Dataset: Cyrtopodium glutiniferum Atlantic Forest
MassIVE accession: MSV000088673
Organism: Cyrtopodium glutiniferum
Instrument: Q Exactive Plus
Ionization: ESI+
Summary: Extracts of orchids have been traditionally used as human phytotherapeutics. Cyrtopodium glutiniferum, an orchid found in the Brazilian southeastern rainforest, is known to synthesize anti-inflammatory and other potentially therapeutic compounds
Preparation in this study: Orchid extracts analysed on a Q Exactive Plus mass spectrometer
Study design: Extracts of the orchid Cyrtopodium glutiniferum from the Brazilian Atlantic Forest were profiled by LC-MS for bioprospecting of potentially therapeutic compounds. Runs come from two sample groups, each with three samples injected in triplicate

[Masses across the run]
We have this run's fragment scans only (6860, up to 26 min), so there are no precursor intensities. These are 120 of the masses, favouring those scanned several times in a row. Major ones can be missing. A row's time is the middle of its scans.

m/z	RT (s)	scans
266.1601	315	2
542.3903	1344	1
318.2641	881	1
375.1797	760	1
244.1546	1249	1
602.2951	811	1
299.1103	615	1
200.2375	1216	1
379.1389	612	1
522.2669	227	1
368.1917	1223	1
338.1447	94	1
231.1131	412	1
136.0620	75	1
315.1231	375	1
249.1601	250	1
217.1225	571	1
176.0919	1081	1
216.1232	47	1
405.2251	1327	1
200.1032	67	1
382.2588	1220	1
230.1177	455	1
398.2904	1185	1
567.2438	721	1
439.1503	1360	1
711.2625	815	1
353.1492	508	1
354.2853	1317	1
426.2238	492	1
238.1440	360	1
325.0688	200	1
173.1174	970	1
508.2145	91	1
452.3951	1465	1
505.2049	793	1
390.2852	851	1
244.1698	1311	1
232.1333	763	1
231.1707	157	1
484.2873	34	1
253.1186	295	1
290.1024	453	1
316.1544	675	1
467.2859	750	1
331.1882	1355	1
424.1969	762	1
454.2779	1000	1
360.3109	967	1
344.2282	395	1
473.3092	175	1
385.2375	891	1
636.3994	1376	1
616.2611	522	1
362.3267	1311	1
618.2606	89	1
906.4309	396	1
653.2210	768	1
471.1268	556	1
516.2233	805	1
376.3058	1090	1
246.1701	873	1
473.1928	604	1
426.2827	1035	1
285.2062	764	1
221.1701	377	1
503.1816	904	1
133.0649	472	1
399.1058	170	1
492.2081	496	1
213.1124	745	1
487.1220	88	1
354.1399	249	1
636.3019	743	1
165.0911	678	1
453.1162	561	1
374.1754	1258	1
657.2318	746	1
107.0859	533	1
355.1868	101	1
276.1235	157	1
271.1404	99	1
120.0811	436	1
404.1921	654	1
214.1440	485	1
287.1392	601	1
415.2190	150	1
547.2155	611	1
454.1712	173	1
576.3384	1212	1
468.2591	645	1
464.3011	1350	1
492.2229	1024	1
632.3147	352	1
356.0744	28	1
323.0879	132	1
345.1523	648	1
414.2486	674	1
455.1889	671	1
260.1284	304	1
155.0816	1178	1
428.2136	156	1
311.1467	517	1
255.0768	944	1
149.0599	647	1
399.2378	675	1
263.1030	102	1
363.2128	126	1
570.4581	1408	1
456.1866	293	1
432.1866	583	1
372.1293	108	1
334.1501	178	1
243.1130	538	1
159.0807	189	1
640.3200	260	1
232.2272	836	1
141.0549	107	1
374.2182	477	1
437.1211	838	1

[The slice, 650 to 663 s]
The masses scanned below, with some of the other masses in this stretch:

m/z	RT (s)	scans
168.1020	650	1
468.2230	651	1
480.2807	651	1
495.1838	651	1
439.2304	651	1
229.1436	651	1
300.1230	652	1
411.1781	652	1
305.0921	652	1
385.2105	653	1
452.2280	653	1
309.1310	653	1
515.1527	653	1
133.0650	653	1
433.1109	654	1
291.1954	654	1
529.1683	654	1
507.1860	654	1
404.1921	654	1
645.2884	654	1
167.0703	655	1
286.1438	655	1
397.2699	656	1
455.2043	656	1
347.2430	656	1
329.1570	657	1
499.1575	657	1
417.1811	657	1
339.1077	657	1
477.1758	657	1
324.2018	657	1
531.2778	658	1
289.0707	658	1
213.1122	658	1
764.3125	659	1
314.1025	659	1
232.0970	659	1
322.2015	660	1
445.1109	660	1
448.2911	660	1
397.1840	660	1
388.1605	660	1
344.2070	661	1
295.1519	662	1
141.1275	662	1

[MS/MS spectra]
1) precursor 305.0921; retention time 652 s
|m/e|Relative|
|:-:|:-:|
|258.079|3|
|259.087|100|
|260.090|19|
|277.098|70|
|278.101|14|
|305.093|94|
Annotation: Likely formula C18H12N2O3 ([M+H]+, ion C18H13N2O3+). Estimated probability 0.98.
Annotated peaks: 259.087 C17H11N2O+; 277.098 C17H13N2O2+; 305.093 precursor
Structure candidates for C18H12N2O3 [M+H]+, most likely first: O=C(O)c1cc2c([nH]c3ccccc32)c(-c2ccc(O)cc2)n1 0.47; O=C(O)c1cc2c([nH]c3ccccc32)c(-c2cccc(O)c2)n1 0.13; 6-phenoxy-9H-pyrido[3,4-b]indole-3-carboxylic acid, O=C(O)c1cc2c(cn1)[nH]c1ccc(Oc3ccccc3)cc12 0.05; something else 0.35

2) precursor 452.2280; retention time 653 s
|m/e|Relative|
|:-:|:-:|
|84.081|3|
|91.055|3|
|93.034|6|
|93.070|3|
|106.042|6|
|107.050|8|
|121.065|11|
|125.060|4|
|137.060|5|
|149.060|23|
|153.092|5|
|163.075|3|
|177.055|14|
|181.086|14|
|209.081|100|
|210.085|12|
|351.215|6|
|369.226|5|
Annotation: Likely formula C23H30O8 ([M+NH4]+, ion C23H34NO8+). Estimated probability 0.99.
Annotated peaks: 93.034 C6H5O+; 107.050 C7H7O+; 121.065 C8H9O+; 137.060 C8H9O2+; 149.060 C9H9O2+; 153.092 C9H13O2+; 177.055 C10H9O3+; 181.086 C10H13O3+; 209.081 C11H13O4+
Structure candidates for C23H30O8 [M+NH4]+, most likely first: Myristicanol A, COc1cc(C(O)C(C)Oc2c(OC)cc(C=CCO)cc2OC)cc(OC)c1OC 0.15; COc1cc(C(OC)C(C)Oc2c(OC)cc(C=CCO)cc2OC)cc(OC)c1O (in silico) 0.08; something else 0.77

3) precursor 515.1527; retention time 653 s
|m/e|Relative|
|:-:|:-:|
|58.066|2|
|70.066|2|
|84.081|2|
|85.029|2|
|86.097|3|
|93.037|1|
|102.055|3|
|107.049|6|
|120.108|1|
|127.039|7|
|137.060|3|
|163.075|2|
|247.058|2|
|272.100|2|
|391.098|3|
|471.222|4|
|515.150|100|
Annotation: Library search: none. No formula scored well. By mass alone: 127.039 C6H7O3+, 107.049 C7H7O+, 102.055 C4H8NO2+, 86.097 C5H12N+, 85.029 C4H5O2+, 84.081 C5H10N+, 58.066 C3H8N+.

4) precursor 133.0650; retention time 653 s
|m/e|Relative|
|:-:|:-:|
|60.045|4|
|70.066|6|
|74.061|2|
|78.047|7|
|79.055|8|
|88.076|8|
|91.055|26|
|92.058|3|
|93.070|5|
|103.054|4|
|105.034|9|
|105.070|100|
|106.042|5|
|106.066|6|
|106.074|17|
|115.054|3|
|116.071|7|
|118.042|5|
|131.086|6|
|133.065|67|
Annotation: The ion is C9H9O+. Estimated probability 1.00.
Annotated peaks: 79.055 C6H7+; 91.055 C7H7+; 105.034 C7H5O+; 105.070 C8H9+; 133.065 precursor

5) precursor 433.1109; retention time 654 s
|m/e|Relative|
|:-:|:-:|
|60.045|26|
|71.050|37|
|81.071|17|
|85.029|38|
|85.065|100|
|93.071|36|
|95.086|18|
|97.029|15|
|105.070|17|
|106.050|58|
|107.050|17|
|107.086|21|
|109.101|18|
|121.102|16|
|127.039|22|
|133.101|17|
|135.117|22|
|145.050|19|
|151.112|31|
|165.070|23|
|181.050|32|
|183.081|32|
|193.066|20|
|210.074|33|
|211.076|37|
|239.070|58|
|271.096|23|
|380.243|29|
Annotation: Tentative composition C19H22NaO10+. This ion alone may not settle the call. Estimated probability 0.77.
Annotated peaks: 71.050 C4H7O+; 81.071 C6H9+; 85.029 C4H5O2+; 85.065 C5H9O+; 93.071 C7H9+; 95.086 C7H11+; 97.029 C5H5O2+; 105.070 C8H9+; 107.050 C7H7O+; 107.086 C8H11+; 109.101 C8H13+; 121.102 C9H13+; 127.039 C6H7O3+; 133.101 C10H13+; 135.117 C10H15+; 145.050 C6H9O4+; 151.112 C10H15O+; 165.070 C13H9+; 181.050 C9H9O4+; 183.081 C13H11O+; 193.066 C14H9O+; 211.076 C14H11O2+

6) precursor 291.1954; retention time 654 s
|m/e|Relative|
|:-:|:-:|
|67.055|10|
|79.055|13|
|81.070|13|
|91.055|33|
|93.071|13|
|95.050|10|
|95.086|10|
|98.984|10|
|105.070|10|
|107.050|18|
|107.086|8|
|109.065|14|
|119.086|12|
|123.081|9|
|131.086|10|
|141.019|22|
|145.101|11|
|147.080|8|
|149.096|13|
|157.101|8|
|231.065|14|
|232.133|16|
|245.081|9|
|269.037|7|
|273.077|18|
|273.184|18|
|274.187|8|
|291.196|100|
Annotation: The ion is C18H27O3+. Estimated probability 1.00.
Annotated peaks: 67.055 C5H7+; 79.055 C6H7+; 81.070 C6H9+; 91.055 C7H7+; 93.071 C7H9+; 95.050 C6H7O+; 95.086 C7H11+; 105.070 C8H9+; 107.050 C7H7O+; 107.086 C8H11+; 109.065 C7H9O+; 119.086 C9H11+; 123.081 C8H11O+; 131.086 C10H11+; 145.101 C11H13+; 147.080 C10H11O+; 149.096 C10H13O+; 157.101 C12H13+; 291.196 precursor

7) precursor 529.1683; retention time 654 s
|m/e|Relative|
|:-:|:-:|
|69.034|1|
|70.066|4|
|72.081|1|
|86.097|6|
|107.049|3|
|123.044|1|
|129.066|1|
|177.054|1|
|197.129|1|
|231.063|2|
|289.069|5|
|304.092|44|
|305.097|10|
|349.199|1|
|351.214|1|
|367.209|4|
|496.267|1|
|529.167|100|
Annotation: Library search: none. No formula scored well. By mass alone: 107.049 C7H7O+, 86.097 C5H12N+, 70.066 C4H8N+.

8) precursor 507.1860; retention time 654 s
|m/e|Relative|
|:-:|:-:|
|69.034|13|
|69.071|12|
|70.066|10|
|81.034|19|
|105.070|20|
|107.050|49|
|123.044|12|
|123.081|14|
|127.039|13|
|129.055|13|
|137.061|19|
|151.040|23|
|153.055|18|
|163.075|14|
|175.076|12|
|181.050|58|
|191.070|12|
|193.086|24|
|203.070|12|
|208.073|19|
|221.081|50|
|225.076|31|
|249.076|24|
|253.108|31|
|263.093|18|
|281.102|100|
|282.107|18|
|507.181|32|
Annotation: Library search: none. Ranked ion formulas (unconfirmed): C25H31O11+, score 0.82. If C25H31O11+: fragment formulas: 281.102 C14H17O6+, 263.093 C14H15O5+, 253.108 C13H17O5+, 249.076 C13H13O5+, 225.076 C11H13O5+, 221.081 C12H13O4+, 203.070 C12H11O3+, 193.086 C11H13O3+, 191.070 C11H11O3+, 181.050 C9H9O4+, 175.076 C11H11O2+, 163.075 C10H11O2+, 153.055 C8H9O3+, 151.040 C8H7O3+, 137.061 C8H9O2+, 129.055 C6H9O3+, 127.039 C6H7O3+, 123.081 C8H11O+, 123.044 C7H7O2+, 107.050 C7H7O+, 105.070 C8H9+, 81.034 C5H5O+, 69.071 C5H9+, 69.034 C4H5O+.

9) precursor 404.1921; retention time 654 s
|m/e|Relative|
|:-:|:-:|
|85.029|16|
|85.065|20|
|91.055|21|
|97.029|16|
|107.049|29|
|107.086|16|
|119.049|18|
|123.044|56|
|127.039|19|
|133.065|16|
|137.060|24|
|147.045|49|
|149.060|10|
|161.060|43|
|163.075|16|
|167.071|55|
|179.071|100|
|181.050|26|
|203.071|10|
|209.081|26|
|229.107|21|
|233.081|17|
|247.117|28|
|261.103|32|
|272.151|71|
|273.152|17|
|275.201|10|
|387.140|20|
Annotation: The ion is C18H30NO9+. Estimated probability 0.96.
Annotated peaks: 85.029 C4H5O2+; 85.065 C5H9O+; 91.055 C7H7+; 97.029 C5H5O2+; 107.049 C7H7O+; 107.086 C8H11+; 119.049 C8H7O+; 123.044 C7H7O2+; 127.039 C6H7O3+; 133.065 C9H9O+; 137.060 C8H9O2+; 147.045 C9H7O2+; 149.060 C9H9O2+; 161.060 C10H9O2+; 163.075 C10H11O2+; 167.071 C9H11O3+; 179.071 C10H11O3+; 181.050 C9H9O4+; 203.071 C12H11O3+; 209.081 C11H13O4+; 229.107 C11H17O5+; 272.151 C13H22NO5+

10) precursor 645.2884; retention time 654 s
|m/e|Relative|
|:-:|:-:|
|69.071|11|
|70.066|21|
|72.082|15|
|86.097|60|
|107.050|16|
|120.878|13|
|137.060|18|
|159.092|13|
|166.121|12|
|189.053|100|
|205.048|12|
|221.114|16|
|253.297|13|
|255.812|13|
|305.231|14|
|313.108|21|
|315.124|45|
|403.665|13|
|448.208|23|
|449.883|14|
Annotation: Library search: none. No formula scored well. By mass alone: 159.092 C10H11N2+, 107.050 C7H7O+, 86.097 C5H12N+, 72.082 C4H10N+, 70.066 C4H8N+.

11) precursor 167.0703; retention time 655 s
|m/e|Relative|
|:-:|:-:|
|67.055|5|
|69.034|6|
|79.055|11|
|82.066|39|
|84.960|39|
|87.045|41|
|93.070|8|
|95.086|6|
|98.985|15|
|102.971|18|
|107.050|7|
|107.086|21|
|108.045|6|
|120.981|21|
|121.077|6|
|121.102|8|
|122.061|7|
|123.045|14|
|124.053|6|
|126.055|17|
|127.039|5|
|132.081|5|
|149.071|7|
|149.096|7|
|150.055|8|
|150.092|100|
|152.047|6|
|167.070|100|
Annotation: The ion is C9H11O3+. Much of the strong signal is not assigned to this ion.

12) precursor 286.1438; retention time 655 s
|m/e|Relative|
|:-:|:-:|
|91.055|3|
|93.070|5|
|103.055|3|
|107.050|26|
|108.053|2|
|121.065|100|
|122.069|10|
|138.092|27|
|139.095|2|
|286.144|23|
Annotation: [M+H]+ of C17H19NO3, probably 3-(4-hydroxyphenyl)-N-[2-(4-hydroxyphenyl)ethyl]propanamide, O=C(CCc1ccc(O)cc1)NCCc1ccc(O)cc1. Estimated probability 0.72.
Annotated peaks: 93.070 C7H9+; 107.050 C7H7O+ hydroxybenzyl; 121.065 C8H9O+ (*CCc1ccc(O)cc1); 138.092 C8H12NO+ (*NCCc1ccc(O)cc1); 286.144 precursor
Structure candidates for C17H19NO3 [M+H]+, most likely first: 3-(4-hydroxyphenyl)-N-[2-(4-hydroxyphenyl)ethyl]propanamide, O=C(CCc1ccc(O)cc1)NCCc1ccc(O)cc1 0.72; something else 0.28

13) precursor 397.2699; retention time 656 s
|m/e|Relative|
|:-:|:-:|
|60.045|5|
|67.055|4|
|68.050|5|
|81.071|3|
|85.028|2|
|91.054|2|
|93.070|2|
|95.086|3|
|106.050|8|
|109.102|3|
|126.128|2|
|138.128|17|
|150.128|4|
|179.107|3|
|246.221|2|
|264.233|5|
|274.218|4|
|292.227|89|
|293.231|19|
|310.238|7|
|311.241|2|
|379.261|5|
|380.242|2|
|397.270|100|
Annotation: Likely formula C21H36N2O5 ([M+H]+, ion C21H37N2O5+).

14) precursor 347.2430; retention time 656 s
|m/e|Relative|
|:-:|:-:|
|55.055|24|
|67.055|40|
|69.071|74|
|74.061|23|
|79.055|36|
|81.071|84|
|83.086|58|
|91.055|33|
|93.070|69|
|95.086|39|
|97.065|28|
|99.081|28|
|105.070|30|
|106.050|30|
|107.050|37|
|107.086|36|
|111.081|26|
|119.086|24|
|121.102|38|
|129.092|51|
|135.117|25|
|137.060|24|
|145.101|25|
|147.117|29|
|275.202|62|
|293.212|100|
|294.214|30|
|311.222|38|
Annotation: Likely formula C18H34O6 ([M+H]+, ion C18H35O6+). Estimated probability 0.98.
Annotated peaks: 55.055 C4H7+; 67.055 C5H7+; 69.071 C5H9+; 79.055 C6H7+; 81.071 C6H9+; 83.086 C6H11+; 91.055 C7H7+; 93.070 C7H9+; 95.086 C7H11+; 97.065 C6H9O+; 99.081 C6H11O+; 105.070 C8H9+; 107.050 C7H7O+; 107.086 C8H11+; 111.081 C7H11O+; 119.086 C9H11+; 121.102 C9H13+; 129.092 C7H13O2+; 135.117 C10H15+; 137.060 C8H9O2+; 145.101 C11H13+; 147.117 C11H15+; 275.202 C18H27O2+; 293.212 C18H29O3+

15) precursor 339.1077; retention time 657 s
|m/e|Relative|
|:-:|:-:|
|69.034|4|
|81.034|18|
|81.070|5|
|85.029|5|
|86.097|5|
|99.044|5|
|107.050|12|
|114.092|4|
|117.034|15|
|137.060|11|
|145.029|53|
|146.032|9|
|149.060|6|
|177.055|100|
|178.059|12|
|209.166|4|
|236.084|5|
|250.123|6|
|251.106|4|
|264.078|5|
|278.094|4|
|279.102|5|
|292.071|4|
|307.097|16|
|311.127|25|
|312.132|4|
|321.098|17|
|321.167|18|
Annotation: Tentative composition C16H19O8+. The call may need more than this one scan. Estimated probability 0.69.
Annotated peaks: 69.034 C4H5O+; 81.034 C5H5O+; 81.070 C6H9+; 85.029 C4H5O2+; 99.044 C5H7O2+; 107.050 C7H7O+; 117.034 C8H5O+; 137.060 C8H9O2+; 145.029 C9H5O2+; 149.060 C9H9O2+; 177.055 C10H9O3+; 321.098 C16H17O7+

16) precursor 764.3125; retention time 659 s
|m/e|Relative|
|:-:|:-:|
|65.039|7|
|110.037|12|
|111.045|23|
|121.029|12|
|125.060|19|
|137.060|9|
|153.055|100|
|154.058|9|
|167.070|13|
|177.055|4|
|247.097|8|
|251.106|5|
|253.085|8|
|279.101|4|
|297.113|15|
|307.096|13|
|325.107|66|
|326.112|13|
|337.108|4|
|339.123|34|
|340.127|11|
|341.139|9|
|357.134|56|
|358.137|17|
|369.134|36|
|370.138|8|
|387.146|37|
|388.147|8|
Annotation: Likely formula C37H46O16 ([M+NH4]+, ion C37H50NO16+). Estimated probability 0.95.
Annotated peaks: 65.039 C5H5+; 110.037 C6H6O2+•; 111.045 C6H7O2+; 121.029 C7H5O2+; 125.060 C7H9O2+; 137.060 C8H9O2+; 153.055 C8H9O3+; 167.070 C9H11O3+; 177.055 C10H9O3+; 247.097 C14H15O4+; 297.113 C18H17O4+; 325.107 C19H17O5+; 337.108 C20H17O5+; 357.134 C20H21O6+; 369.134 C21H21O6+; 387.146 C21H23O7+

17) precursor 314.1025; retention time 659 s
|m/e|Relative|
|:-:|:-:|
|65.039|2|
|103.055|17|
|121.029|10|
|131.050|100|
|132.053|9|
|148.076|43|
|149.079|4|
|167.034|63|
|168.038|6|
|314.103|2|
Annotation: Likely formula C17H15NO5 ([M+H]+, ion C17H16NO5+). Estimated probability 0.75.
Annotated peaks: 103.055 C8H7+; 121.029 C7H5O2+; 131.050 C9H7O+; 148.076 C9H10NO+; 167.034 C8H7O4+; 314.103 precursor

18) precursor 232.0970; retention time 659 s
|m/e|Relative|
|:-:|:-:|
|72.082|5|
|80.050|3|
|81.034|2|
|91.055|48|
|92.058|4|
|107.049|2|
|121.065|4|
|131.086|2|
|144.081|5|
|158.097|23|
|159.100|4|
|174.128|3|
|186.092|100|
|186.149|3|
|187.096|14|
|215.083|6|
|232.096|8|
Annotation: Likely formula C13H13NO3 ([M+H]+, ion C13H14NO3+). Estimated probability 0.87.
Annotated peaks: 91.055 C7H7+; 121.065 C8H9O+; 144.081 C10H10N+; 158.097 C11H12N+; 186.092 C12H12NO+; 232.096 precursor

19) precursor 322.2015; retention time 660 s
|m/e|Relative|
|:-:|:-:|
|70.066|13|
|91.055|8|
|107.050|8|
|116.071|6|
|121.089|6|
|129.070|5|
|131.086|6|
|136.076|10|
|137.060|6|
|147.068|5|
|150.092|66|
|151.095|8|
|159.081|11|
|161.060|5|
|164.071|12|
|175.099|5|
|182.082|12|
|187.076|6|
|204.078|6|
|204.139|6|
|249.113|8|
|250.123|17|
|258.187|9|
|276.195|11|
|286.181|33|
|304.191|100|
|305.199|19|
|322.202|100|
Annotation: The ion is C18H28NO4+. Estimated probability 0.99.
Annotated peaks: 70.066 C4H8N+; 91.055 C7H7+; 107.050 C7H7O+; 116.071 C5H10NO2+; 129.070 C10H9+; 131.086 C10H11+; 136.076 C8H10NO+; 137.060 C8H9O2+; 150.092 C9H12NO+; 159.081 C11H11O+; 161.060 C10H9O2+; 164.071 C9H10NO2+; 182.082 C9H12NO3+; 204.139 C13H18NO+; 249.113 C14H17O4+; 258.187 C17H24NO+; 286.181 C18H24NO2+; 304.191 C18H26NO3+; 322.202 precursor

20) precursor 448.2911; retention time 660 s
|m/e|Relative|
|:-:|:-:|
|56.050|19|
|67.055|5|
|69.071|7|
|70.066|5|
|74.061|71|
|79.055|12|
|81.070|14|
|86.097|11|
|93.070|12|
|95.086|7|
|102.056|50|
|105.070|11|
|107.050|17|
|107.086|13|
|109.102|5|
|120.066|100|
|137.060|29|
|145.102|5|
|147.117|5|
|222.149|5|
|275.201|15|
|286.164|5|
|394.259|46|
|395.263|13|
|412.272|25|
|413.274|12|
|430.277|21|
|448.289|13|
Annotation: Likely formula C22H41NO8 ([M+H]+, ion C22H42NO8+). Estimated probability 0.81.
Annotated peaks: 56.050 C3H6N+; 67.055 C5H7+; 69.071 C5H9+; 70.066 C4H8N+; 74.061 C3H8NO+; 79.055 C6H7+; 81.070 C6H9+; 86.097 C5H12N+; 93.070 C7H9+; 95.086 C7H11+; 102.056 C4H8NO2+; 105.070 C8H9+; 107.050 C7H7O+; 107.086 C8H11+; 109.102 C8H13+; 120.066 C4H10NO3+; 137.060 C8H9O2+; 145.102 C11H13+; 147.117 C11H15+; 222.149 C13H20NO2+; 412.272 C22H38NO6+; 448.289 precursor

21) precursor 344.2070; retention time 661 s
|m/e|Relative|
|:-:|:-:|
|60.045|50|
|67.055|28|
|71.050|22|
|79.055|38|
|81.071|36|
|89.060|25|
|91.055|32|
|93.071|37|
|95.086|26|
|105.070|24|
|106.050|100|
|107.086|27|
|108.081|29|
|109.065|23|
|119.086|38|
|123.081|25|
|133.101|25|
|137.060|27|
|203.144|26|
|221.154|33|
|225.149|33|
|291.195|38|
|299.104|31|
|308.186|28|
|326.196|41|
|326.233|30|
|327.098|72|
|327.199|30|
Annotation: Likely formula C17H29NO6 ([M+H]+, ion C17H30NO6+). Estimated probability 0.96.
Annotated peaks: 60.045 C2H6NO+; 67.055 C5H7+; 71.050 C4H7O+; 79.055 C6H7+; 81.071 C6H9+; 89.060 C4H9O2+; 91.055 C7H7+; 93.071 C7H9+; 95.086 C7H11+; 105.070 C8H9+; 106.050 C3H8NO3+; 107.086 C8H11+; 108.081 C7H10N+; 109.065 C7H9O+; 119.086 C9H11+; 123.081 C8H11O+; 133.101 C10H13+; 137.060 C8H9O2+; 203.144 C14H19O+; 221.154 C14H21O2+; 225.149 C13H21O3+

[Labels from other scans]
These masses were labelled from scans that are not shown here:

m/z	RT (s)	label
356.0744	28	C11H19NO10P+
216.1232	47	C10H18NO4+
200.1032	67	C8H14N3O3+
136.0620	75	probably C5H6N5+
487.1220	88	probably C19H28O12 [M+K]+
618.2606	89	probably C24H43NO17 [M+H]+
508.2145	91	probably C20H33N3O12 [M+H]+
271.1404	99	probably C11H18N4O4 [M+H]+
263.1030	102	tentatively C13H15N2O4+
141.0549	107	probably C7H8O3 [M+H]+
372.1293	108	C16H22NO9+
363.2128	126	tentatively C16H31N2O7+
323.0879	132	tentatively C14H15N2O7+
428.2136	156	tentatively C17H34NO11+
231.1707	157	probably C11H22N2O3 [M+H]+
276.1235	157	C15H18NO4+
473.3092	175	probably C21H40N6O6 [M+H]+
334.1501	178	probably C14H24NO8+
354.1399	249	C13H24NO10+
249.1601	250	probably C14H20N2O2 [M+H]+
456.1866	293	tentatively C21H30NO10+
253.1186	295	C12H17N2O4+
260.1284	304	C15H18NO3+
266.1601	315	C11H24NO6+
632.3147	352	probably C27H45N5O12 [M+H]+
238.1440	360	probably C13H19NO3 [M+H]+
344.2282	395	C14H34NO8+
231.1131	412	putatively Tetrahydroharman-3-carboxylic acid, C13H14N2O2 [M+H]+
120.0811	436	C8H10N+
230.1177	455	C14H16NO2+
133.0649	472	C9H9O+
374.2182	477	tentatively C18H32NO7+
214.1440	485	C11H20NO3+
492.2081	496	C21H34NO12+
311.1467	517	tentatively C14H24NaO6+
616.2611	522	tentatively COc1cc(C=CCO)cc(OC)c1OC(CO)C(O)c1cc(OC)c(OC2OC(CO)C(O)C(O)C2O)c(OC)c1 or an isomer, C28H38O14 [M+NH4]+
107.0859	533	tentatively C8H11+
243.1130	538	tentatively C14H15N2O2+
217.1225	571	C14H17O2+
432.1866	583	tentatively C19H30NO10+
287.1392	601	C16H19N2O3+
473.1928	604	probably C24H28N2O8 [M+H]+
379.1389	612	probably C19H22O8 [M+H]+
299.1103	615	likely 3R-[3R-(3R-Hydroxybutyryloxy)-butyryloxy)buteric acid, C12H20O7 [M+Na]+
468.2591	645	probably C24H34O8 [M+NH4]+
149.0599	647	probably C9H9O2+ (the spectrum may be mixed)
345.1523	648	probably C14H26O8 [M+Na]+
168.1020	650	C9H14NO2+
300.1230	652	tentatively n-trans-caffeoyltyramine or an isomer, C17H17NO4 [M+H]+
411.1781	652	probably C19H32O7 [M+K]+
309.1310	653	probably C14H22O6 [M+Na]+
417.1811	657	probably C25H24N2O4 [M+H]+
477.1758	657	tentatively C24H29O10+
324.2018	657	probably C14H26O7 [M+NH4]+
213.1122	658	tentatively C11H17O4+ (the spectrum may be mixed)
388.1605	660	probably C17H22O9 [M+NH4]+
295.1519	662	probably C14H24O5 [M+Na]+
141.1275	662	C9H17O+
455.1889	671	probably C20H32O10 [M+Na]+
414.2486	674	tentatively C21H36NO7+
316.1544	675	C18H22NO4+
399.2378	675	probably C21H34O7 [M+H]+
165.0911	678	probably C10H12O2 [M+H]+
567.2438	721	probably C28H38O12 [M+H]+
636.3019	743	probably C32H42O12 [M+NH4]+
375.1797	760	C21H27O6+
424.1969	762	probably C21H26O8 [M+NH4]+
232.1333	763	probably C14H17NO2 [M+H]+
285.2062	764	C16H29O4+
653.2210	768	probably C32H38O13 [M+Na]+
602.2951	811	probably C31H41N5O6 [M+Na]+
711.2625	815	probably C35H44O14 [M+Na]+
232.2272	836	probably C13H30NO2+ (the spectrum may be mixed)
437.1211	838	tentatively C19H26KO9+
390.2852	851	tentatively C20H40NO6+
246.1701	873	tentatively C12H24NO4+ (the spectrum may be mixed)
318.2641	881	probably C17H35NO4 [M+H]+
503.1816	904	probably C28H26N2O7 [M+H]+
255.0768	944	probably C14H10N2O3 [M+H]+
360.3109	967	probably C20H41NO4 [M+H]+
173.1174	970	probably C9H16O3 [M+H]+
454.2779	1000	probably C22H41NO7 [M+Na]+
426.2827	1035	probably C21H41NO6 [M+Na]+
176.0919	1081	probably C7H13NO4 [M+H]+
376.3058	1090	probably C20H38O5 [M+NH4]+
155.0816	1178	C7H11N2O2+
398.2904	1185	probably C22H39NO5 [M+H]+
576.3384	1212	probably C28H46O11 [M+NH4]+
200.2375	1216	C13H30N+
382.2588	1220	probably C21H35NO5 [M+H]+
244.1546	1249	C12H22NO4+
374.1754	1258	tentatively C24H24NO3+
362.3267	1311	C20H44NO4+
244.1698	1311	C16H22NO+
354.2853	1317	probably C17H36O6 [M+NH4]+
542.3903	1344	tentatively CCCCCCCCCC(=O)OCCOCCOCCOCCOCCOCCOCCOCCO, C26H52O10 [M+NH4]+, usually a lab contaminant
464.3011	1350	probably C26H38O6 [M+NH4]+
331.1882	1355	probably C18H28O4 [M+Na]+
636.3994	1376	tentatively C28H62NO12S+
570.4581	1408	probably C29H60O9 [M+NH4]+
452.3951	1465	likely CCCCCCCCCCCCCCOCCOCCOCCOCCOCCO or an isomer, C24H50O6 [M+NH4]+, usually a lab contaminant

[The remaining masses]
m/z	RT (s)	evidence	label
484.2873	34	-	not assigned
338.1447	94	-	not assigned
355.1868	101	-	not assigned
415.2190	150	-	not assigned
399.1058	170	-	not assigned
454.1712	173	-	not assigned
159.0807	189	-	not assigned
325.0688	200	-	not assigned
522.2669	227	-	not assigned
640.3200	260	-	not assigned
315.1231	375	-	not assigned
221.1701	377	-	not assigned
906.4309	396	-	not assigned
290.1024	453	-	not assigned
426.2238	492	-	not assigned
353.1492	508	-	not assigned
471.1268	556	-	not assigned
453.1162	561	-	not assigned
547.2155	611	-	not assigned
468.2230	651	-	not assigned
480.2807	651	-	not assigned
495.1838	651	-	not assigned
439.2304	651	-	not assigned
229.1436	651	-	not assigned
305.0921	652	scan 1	probably C18H12N2O3 [M+H]+
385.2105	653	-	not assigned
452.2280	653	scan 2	probably C23H30O8 [M+NH4]+
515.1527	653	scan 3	not assigned
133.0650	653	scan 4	C9H9O+
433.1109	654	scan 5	tentatively C19H22NaO10+
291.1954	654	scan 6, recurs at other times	C18H27O3+ (perhaps background, or a peak's tail)
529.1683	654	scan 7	not assigned
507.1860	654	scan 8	not assigned
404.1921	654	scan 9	C18H30NO9+
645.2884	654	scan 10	not assigned
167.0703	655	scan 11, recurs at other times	probably C9H11O3+ (the spectrum may be mixed) (perhaps background, or a peak's tail)
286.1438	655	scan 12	likely 3-(4-hydroxyphenyl)-N-[2-(4-hydroxyphenyl)ethyl]propanamide, C17H19NO3 [M+H]+
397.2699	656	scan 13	probably C21H36N2O5 [M+H]+
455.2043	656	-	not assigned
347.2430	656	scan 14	probably C18H34O6 [M+H]+
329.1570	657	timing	probably [M+Na]+ of the molecule that gives 324.2018 (C14H26O7)
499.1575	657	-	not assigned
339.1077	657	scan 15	tentatively C16H19O8+
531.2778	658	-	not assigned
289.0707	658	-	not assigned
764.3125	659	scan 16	probably C37H46O16 [M+NH4]+
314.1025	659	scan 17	probably C17H15NO5 [M+H]+
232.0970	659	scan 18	probably C13H13NO3 [M+H]+
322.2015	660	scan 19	C18H28NO4+
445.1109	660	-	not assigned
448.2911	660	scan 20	probably C22H41NO8 [M+H]+
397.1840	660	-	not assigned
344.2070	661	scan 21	probably C17H29NO6 [M+H]+
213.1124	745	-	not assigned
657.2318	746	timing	probably [M+K]+ of the molecule that gives 636.3019 (C32H42O12)
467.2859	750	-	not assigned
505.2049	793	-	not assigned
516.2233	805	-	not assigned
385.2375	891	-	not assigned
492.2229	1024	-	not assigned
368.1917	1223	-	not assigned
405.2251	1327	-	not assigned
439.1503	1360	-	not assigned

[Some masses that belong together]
- At 657 s, 2 masses probably come from one molecule, C14H26O7: 324.2018 [M+NH4]+ and 329.1570 [M+Na]+.
- At 743 s, 2 masses probably come from one molecule, C32H42O12: 636.3019 [M+NH4]+ and 657.2318 [M+K]+.